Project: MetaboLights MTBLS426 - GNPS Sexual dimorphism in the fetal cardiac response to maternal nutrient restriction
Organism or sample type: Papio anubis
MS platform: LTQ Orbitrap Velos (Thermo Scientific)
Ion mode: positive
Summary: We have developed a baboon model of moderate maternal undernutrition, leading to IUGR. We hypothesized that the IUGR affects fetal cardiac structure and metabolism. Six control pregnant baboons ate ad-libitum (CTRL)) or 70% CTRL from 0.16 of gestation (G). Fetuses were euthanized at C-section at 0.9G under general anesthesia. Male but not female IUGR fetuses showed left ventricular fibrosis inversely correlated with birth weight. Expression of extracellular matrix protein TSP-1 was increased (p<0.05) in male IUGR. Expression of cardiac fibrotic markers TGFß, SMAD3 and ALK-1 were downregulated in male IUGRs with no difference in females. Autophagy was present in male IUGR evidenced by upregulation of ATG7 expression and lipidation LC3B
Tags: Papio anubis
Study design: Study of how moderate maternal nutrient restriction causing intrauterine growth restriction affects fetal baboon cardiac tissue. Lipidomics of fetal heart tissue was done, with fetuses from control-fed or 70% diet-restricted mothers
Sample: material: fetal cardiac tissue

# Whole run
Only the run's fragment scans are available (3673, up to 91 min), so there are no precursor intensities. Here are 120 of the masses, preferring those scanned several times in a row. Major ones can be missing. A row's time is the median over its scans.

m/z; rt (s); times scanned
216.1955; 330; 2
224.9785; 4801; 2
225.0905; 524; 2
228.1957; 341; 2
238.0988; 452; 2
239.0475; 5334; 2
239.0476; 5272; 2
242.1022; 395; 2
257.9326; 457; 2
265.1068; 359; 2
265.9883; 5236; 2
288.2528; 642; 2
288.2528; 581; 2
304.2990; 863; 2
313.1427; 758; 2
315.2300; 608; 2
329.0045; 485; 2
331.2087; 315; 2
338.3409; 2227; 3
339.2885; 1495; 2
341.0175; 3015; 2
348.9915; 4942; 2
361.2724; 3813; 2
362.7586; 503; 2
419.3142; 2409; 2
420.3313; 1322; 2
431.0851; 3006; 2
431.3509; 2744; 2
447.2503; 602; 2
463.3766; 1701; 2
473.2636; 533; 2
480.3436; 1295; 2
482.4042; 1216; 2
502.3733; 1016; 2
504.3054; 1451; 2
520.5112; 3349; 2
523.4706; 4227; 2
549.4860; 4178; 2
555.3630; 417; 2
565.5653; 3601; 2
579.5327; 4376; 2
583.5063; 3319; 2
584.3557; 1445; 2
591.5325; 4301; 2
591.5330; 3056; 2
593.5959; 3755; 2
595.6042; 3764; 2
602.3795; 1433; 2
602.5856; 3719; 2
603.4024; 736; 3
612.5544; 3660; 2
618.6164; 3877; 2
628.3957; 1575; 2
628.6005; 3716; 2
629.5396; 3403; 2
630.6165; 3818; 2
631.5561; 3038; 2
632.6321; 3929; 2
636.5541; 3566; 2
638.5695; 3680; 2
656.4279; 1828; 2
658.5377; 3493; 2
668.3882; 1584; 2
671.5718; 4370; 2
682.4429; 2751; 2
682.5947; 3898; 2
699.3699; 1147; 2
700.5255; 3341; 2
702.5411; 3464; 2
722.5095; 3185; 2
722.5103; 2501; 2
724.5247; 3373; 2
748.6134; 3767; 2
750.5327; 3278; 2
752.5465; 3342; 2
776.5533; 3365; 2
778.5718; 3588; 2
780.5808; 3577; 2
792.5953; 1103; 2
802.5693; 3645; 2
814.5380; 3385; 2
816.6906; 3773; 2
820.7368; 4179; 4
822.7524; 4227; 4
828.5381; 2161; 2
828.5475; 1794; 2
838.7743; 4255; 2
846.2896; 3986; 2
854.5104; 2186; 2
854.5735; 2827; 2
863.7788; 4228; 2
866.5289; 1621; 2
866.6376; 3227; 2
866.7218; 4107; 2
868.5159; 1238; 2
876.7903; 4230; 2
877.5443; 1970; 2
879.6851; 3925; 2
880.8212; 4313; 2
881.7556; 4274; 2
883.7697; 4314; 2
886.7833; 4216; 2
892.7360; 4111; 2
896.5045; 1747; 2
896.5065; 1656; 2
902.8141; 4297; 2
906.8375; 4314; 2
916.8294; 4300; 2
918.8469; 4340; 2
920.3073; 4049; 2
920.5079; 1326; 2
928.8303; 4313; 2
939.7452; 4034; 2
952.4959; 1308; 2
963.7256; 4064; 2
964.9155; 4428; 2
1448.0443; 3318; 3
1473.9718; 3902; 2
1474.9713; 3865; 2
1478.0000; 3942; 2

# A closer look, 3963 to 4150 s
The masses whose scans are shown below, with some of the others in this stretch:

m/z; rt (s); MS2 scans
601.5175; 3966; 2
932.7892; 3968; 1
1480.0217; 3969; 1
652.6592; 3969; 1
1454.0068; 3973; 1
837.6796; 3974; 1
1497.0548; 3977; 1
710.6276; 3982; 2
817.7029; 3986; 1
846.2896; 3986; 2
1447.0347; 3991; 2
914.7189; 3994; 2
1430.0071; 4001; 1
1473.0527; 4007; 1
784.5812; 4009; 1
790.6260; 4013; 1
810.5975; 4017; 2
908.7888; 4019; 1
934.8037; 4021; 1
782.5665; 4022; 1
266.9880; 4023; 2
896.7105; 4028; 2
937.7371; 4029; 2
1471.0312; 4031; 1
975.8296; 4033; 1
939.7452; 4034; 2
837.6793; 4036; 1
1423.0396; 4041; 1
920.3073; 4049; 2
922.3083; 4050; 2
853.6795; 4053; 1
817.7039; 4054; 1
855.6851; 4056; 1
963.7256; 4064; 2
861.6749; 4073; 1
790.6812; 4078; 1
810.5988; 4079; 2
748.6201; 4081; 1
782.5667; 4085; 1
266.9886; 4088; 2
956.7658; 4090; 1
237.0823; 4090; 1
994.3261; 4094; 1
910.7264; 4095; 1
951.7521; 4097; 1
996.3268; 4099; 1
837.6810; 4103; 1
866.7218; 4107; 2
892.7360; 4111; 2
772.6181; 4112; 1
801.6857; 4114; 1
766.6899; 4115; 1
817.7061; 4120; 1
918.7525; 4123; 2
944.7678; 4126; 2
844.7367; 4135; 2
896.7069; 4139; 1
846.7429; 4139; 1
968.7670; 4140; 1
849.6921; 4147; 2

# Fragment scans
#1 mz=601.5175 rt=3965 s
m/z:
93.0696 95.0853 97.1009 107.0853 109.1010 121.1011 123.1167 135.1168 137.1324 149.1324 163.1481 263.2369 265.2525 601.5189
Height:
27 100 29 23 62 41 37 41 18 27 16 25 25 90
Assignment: C39H69O4+; most likely C39H70O5 as [M+H-H2O]+. No structure assigned.
Peak formulas, by exact mass: 601.5189 = C39H69O4+ (precursor) | 265.2525 = C18H33O+ | 263.2369 = C18H31O+ | 163.1481 = C12H19+ | 149.1324 = C11H17+ | 137.1324 = C10H17+ | 135.1168 = C10H15+ | 123.1167 = C9H15+ | 121.1011 = C9H13+ | 109.1010 = C8H13+ | 107.0853 = C8H11+ | 97.1009 = C7H13+ | 95.0853 = C7H11+ | 93.0696 = C7H9+

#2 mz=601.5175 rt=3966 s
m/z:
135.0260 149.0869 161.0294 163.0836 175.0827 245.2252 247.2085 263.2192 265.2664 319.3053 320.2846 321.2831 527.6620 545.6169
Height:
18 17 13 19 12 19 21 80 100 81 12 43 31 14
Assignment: Ion formula probably C39H69O4+. Some main peaks are unassigned, so the spectrum may be mixed.

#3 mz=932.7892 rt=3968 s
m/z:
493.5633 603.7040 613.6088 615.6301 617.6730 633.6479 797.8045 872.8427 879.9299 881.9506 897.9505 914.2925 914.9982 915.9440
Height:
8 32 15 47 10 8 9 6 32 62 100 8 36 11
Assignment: Ion formula C57H106NO8+; adduct and structure open. This scan alone may not settle the call. Some main peaks are unassigned, so the spectrum may be mixed.

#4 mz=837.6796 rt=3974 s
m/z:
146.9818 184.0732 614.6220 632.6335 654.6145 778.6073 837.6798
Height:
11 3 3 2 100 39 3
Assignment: Probably SM 42:1;O2, C47H95N2O6P, as [M+Na]+.
Peak formulas, by exact mass: 837.6798 = C47H95N2NaO6P+ (precursor) | 778.6073 = C44H86NNaO6P+ (C3H9N lost) | 146.9818 = C2H5NaO4P+

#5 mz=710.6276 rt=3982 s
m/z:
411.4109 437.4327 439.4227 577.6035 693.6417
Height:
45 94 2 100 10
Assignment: Ion formula C43H84NO6+; adduct and structure open. This scan alone may not settle the call.

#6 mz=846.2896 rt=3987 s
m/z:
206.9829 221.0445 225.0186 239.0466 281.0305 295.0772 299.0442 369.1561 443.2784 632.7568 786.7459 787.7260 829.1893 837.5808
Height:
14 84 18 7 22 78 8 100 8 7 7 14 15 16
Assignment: Likely siloxane background ion. This scan alone may not settle the call.

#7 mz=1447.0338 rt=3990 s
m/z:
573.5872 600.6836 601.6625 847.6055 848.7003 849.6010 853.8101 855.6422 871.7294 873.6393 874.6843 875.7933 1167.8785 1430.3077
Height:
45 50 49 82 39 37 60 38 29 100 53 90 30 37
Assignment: Ion formula probably C79H150NO17P2+. Some main peaks are unassigned, so the spectrum may be mixed.

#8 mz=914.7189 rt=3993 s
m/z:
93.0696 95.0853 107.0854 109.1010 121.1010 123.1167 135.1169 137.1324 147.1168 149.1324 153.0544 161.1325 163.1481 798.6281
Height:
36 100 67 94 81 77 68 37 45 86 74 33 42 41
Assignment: Ion formula probably C59H96NO6+.
Peak formulas, by exact mass: 798.6281 = C57H82O2+• | 163.1481 = C12H19+ | 161.1325 = C12H17+ | 153.0544 = C8H9O3+ | 149.1324 = C11H17+ | 147.1168 = C11H15+ | 137.1324 = C10H17+ | 135.1169 = C10H15+ | 123.1167 = C9H15+ | 121.1010 = C9H13+ | 109.1010 = C8H13+ | 107.0854 = C8H11+ | 95.0853 = C7H11+ | 93.0696 = C7H9+

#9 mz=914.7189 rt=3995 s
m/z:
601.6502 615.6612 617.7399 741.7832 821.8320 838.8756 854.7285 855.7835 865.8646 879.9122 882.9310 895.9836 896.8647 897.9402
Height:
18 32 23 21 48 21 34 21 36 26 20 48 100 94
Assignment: Ion formula probably C59H96NO6+. This scan alone may not settle the call. Some main peaks are unassigned, so the spectrum may be mixed.

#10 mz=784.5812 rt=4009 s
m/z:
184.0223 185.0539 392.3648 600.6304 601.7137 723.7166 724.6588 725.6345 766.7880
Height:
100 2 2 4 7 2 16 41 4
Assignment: Ion formula probably C44H83NO8P+. This scan alone may not settle the call.

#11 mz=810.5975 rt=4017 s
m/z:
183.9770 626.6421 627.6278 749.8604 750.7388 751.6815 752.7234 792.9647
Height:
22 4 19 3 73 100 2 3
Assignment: Ion formula probably C46H85NO8P+. Some main peaks are unassigned, so the spectrum may be mixed.

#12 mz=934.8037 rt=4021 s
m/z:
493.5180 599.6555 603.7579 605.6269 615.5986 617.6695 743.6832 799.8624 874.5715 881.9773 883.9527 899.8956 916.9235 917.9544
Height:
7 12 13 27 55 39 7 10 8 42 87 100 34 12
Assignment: Ion formula probably C57H108NO8+. This scan alone may not settle the call. Some main peaks are unassigned, so the spectrum may be mixed.

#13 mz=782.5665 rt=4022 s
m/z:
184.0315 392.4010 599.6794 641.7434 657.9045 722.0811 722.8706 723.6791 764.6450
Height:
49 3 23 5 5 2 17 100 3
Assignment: Ion formula probably C44H81NO8P+. Some main peaks are unassigned, so the spectrum may be mixed.

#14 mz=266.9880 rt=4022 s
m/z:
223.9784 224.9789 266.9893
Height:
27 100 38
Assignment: Likely inorganic or metal-containing ion.

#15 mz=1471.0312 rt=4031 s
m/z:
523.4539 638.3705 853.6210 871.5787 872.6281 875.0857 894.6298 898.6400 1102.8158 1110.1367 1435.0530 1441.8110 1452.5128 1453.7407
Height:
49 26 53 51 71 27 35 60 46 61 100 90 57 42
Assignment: Ion formula probably C81H150NO17P2+. This scan alone may not settle the call. Some main peaks are unassigned, so the spectrum may be mixed.

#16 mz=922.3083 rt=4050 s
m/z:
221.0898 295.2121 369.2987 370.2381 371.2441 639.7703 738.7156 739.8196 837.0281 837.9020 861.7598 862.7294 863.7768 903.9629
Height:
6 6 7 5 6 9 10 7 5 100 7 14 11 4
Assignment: Likely siloxane background ion. This scan alone may not settle the call.

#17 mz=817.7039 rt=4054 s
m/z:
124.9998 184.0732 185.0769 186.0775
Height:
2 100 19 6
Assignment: Ion formula probably C47H96N2O6P+. The selected precursor is its M+2 isotope peak.

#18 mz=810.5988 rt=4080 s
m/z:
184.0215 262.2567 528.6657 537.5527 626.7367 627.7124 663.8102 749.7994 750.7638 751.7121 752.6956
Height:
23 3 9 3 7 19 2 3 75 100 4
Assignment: Ion formula probably C46H85NO8P+. Some main peaks are unassigned, so the spectrum may be mixed.

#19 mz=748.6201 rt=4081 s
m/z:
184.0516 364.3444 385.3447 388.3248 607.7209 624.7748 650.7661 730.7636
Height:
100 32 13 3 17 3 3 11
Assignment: Probably PC O-34:0, C42H86NO7P, as [M+H]+.
Peak formulas, by exact mass: 385.3447 = C27H45O+

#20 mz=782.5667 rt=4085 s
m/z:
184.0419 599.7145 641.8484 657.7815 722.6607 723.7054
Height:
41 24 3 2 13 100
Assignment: Ion formula probably C44H81NO8P+. Some main peaks are unassigned, so the spectrum may be mixed.

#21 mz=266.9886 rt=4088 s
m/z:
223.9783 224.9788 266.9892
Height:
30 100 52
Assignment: Likely inorganic or metal-containing ion.

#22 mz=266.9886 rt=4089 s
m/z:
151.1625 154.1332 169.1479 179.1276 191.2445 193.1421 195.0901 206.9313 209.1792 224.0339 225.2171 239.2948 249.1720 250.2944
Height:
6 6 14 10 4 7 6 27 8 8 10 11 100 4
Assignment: Likely inorganic or metal-containing ion. This scan alone may not settle the call.

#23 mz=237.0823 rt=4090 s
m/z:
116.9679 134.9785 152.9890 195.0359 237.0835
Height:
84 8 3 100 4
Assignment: Likely inorganic or metal-containing ion.

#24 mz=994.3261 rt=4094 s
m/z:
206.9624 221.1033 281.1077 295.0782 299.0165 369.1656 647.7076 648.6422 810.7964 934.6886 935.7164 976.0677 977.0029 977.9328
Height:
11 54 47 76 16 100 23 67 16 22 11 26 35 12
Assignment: Likely siloxane background ion. This scan alone may not settle the call.

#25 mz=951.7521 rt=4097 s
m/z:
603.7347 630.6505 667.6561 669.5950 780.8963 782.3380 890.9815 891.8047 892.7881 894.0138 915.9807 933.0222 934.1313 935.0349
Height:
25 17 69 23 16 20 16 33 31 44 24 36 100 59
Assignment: Ion formula probably C55H104N2O8P+.

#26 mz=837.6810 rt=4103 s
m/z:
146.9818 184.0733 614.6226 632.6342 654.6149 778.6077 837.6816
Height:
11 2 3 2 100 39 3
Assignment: Probably SM 42:1;O2, C47H95N2O6P, as [M+Na]+.
Peak formulas, by exact mass: 837.6816 = C47H95N2NaO6P+ (precursor) | 778.6077 = C44H86NNaO6P+ (C3H9N lost) | 146.9818 = C2H5NaO4P+

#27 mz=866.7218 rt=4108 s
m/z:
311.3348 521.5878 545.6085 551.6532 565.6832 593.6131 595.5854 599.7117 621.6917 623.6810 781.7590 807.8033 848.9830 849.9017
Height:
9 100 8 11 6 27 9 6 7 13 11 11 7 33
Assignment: Ion formula probably C55H96NO6+. Likely class: Glycerolipids.
Peak formulas, by exact mass: 621.6917 = C43H89O+

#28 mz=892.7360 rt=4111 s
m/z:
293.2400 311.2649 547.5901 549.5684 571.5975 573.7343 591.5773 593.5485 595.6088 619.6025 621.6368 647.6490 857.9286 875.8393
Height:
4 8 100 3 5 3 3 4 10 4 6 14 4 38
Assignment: Ion formula probably C57H98NO6+.

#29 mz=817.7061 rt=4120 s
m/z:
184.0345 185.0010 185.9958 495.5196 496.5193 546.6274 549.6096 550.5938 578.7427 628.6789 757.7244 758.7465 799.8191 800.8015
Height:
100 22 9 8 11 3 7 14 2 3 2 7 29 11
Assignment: Ion formula probably C47H96N2O6P+. The selected precursor is its M+2 isotope peak.

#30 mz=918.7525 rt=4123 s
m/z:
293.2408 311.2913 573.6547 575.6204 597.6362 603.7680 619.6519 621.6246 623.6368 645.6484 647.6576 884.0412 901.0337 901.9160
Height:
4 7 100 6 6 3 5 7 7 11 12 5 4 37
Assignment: Ion formula probably C59H100NO6+.

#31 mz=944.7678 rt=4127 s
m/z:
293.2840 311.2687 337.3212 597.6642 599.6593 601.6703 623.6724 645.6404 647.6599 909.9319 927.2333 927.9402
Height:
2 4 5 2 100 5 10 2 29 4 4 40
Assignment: Ion formula probably C61H102NO6+.

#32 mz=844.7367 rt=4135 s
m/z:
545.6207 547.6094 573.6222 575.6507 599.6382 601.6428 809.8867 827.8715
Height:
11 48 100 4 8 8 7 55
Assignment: Ion formula probably C53H98NO6+.

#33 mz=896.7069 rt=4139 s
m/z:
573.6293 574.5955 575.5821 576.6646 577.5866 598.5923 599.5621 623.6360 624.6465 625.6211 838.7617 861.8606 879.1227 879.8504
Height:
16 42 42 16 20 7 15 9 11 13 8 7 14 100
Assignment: Ion formula probably C52H99NO8P+. This scan alone may not settle the call.

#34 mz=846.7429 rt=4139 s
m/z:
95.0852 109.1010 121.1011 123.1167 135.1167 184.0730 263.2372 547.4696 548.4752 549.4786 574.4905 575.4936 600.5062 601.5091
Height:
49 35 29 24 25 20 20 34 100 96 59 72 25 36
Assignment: Ion formula probably C53H98NO6+. The selected precursor is its M+2 isotope peak.

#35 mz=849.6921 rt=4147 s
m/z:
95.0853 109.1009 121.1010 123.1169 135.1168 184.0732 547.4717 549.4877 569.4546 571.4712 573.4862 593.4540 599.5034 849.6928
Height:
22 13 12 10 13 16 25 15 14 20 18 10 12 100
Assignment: By mass alone: 135.1168 C10H15+, 123.1169 C9H15+, 121.1010 C9H13+, 109.1009 C8H13+, 95.0853 C7H11+.

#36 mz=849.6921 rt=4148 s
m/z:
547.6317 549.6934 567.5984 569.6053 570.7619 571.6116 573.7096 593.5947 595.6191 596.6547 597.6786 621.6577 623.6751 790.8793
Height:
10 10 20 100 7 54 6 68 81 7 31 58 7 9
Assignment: Ion formula C53H94NaO6+; adduct and structure open. This scan alone may not settle the call.

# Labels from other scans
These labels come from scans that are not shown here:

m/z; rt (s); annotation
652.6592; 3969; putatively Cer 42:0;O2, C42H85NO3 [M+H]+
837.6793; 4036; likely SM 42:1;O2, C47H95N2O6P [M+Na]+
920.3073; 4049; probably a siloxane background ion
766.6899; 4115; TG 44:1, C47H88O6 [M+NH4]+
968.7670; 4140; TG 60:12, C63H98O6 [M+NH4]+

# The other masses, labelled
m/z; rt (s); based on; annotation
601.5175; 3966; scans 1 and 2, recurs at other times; probably C39H70O5 [M+H-H2O]+ (perhaps background, or a peak's tail)
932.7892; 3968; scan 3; probably C57H106NO8+ (the spectrum may be mixed)
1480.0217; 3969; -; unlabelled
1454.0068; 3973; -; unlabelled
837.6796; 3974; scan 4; likely SM 42:1;O2, C47H95N2O6P [M+Na]+
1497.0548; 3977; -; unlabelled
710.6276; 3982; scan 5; probably C43H84NO6+
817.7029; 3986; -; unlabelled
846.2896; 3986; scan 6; probably a siloxane background ion
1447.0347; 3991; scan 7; tentatively C79H150NO17P2+ (the spectrum may be mixed)
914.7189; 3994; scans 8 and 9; tentatively C59H96NO6+
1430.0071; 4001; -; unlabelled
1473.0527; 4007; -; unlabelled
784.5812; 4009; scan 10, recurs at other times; tentatively C44H83NO8P+ (perhaps background, or a peak's tail)
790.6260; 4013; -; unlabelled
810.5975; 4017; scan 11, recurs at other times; tentatively C46H85NO8P+ (the spectrum may be mixed) (perhaps background, or a peak's tail)
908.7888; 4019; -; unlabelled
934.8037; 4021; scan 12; tentatively C57H108NO8+ (the spectrum may be mixed)
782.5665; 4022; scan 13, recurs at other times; tentatively C44H81NO8P+ (the spectrum may be mixed) (perhaps background, or a peak's tail)
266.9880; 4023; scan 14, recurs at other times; probably an inorganic or metal-containing ion (perhaps background, or a peak's tail)
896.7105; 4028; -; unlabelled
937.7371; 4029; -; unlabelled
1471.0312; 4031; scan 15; tentatively C81H150NO17P2+ (the spectrum may be mixed)
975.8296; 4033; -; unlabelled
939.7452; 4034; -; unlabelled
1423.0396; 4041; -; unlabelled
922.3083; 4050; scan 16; probably a siloxane background ion
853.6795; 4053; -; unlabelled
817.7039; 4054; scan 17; perhaps an isotope peak of C47H96N2O6P+
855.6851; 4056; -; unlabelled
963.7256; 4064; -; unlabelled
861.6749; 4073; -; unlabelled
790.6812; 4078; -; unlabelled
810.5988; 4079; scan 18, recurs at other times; tentatively C46H85NO8P+ (the spectrum may be mixed) (perhaps background, or a peak's tail)
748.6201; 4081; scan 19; likely PC O-34:0, C42H86NO7P [M+H]+
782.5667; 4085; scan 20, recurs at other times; tentatively C44H81NO8P+ (the spectrum may be mixed) (perhaps background, or a peak's tail)
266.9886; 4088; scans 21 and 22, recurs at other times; probably an inorganic or metal-containing ion (perhaps background, or a peak's tail)
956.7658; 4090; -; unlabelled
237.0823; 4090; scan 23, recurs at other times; probably an inorganic or metal-containing ion (perhaps background, or a peak's tail)
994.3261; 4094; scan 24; probably a siloxane background ion
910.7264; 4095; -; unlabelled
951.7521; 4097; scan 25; tentatively C55H104N2O8P+
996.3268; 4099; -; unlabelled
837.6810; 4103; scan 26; likely SM 42:1;O2, C47H95N2O6P [M+Na]+
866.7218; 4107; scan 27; tentatively C55H96NO6+
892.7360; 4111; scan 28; tentatively C57H98NO6+
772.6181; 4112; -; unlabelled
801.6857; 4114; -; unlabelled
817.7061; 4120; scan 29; perhaps an isotope peak of C47H96N2O6P+
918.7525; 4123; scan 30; tentatively C59H100NO6+
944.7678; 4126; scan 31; tentatively C61H102NO6+
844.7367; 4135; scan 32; tentatively C53H98NO6+
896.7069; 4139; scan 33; tentatively C52H99NO8P+
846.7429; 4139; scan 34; perhaps an isotope peak of C53H98NO6+
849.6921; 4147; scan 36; probably C53H94NaO6+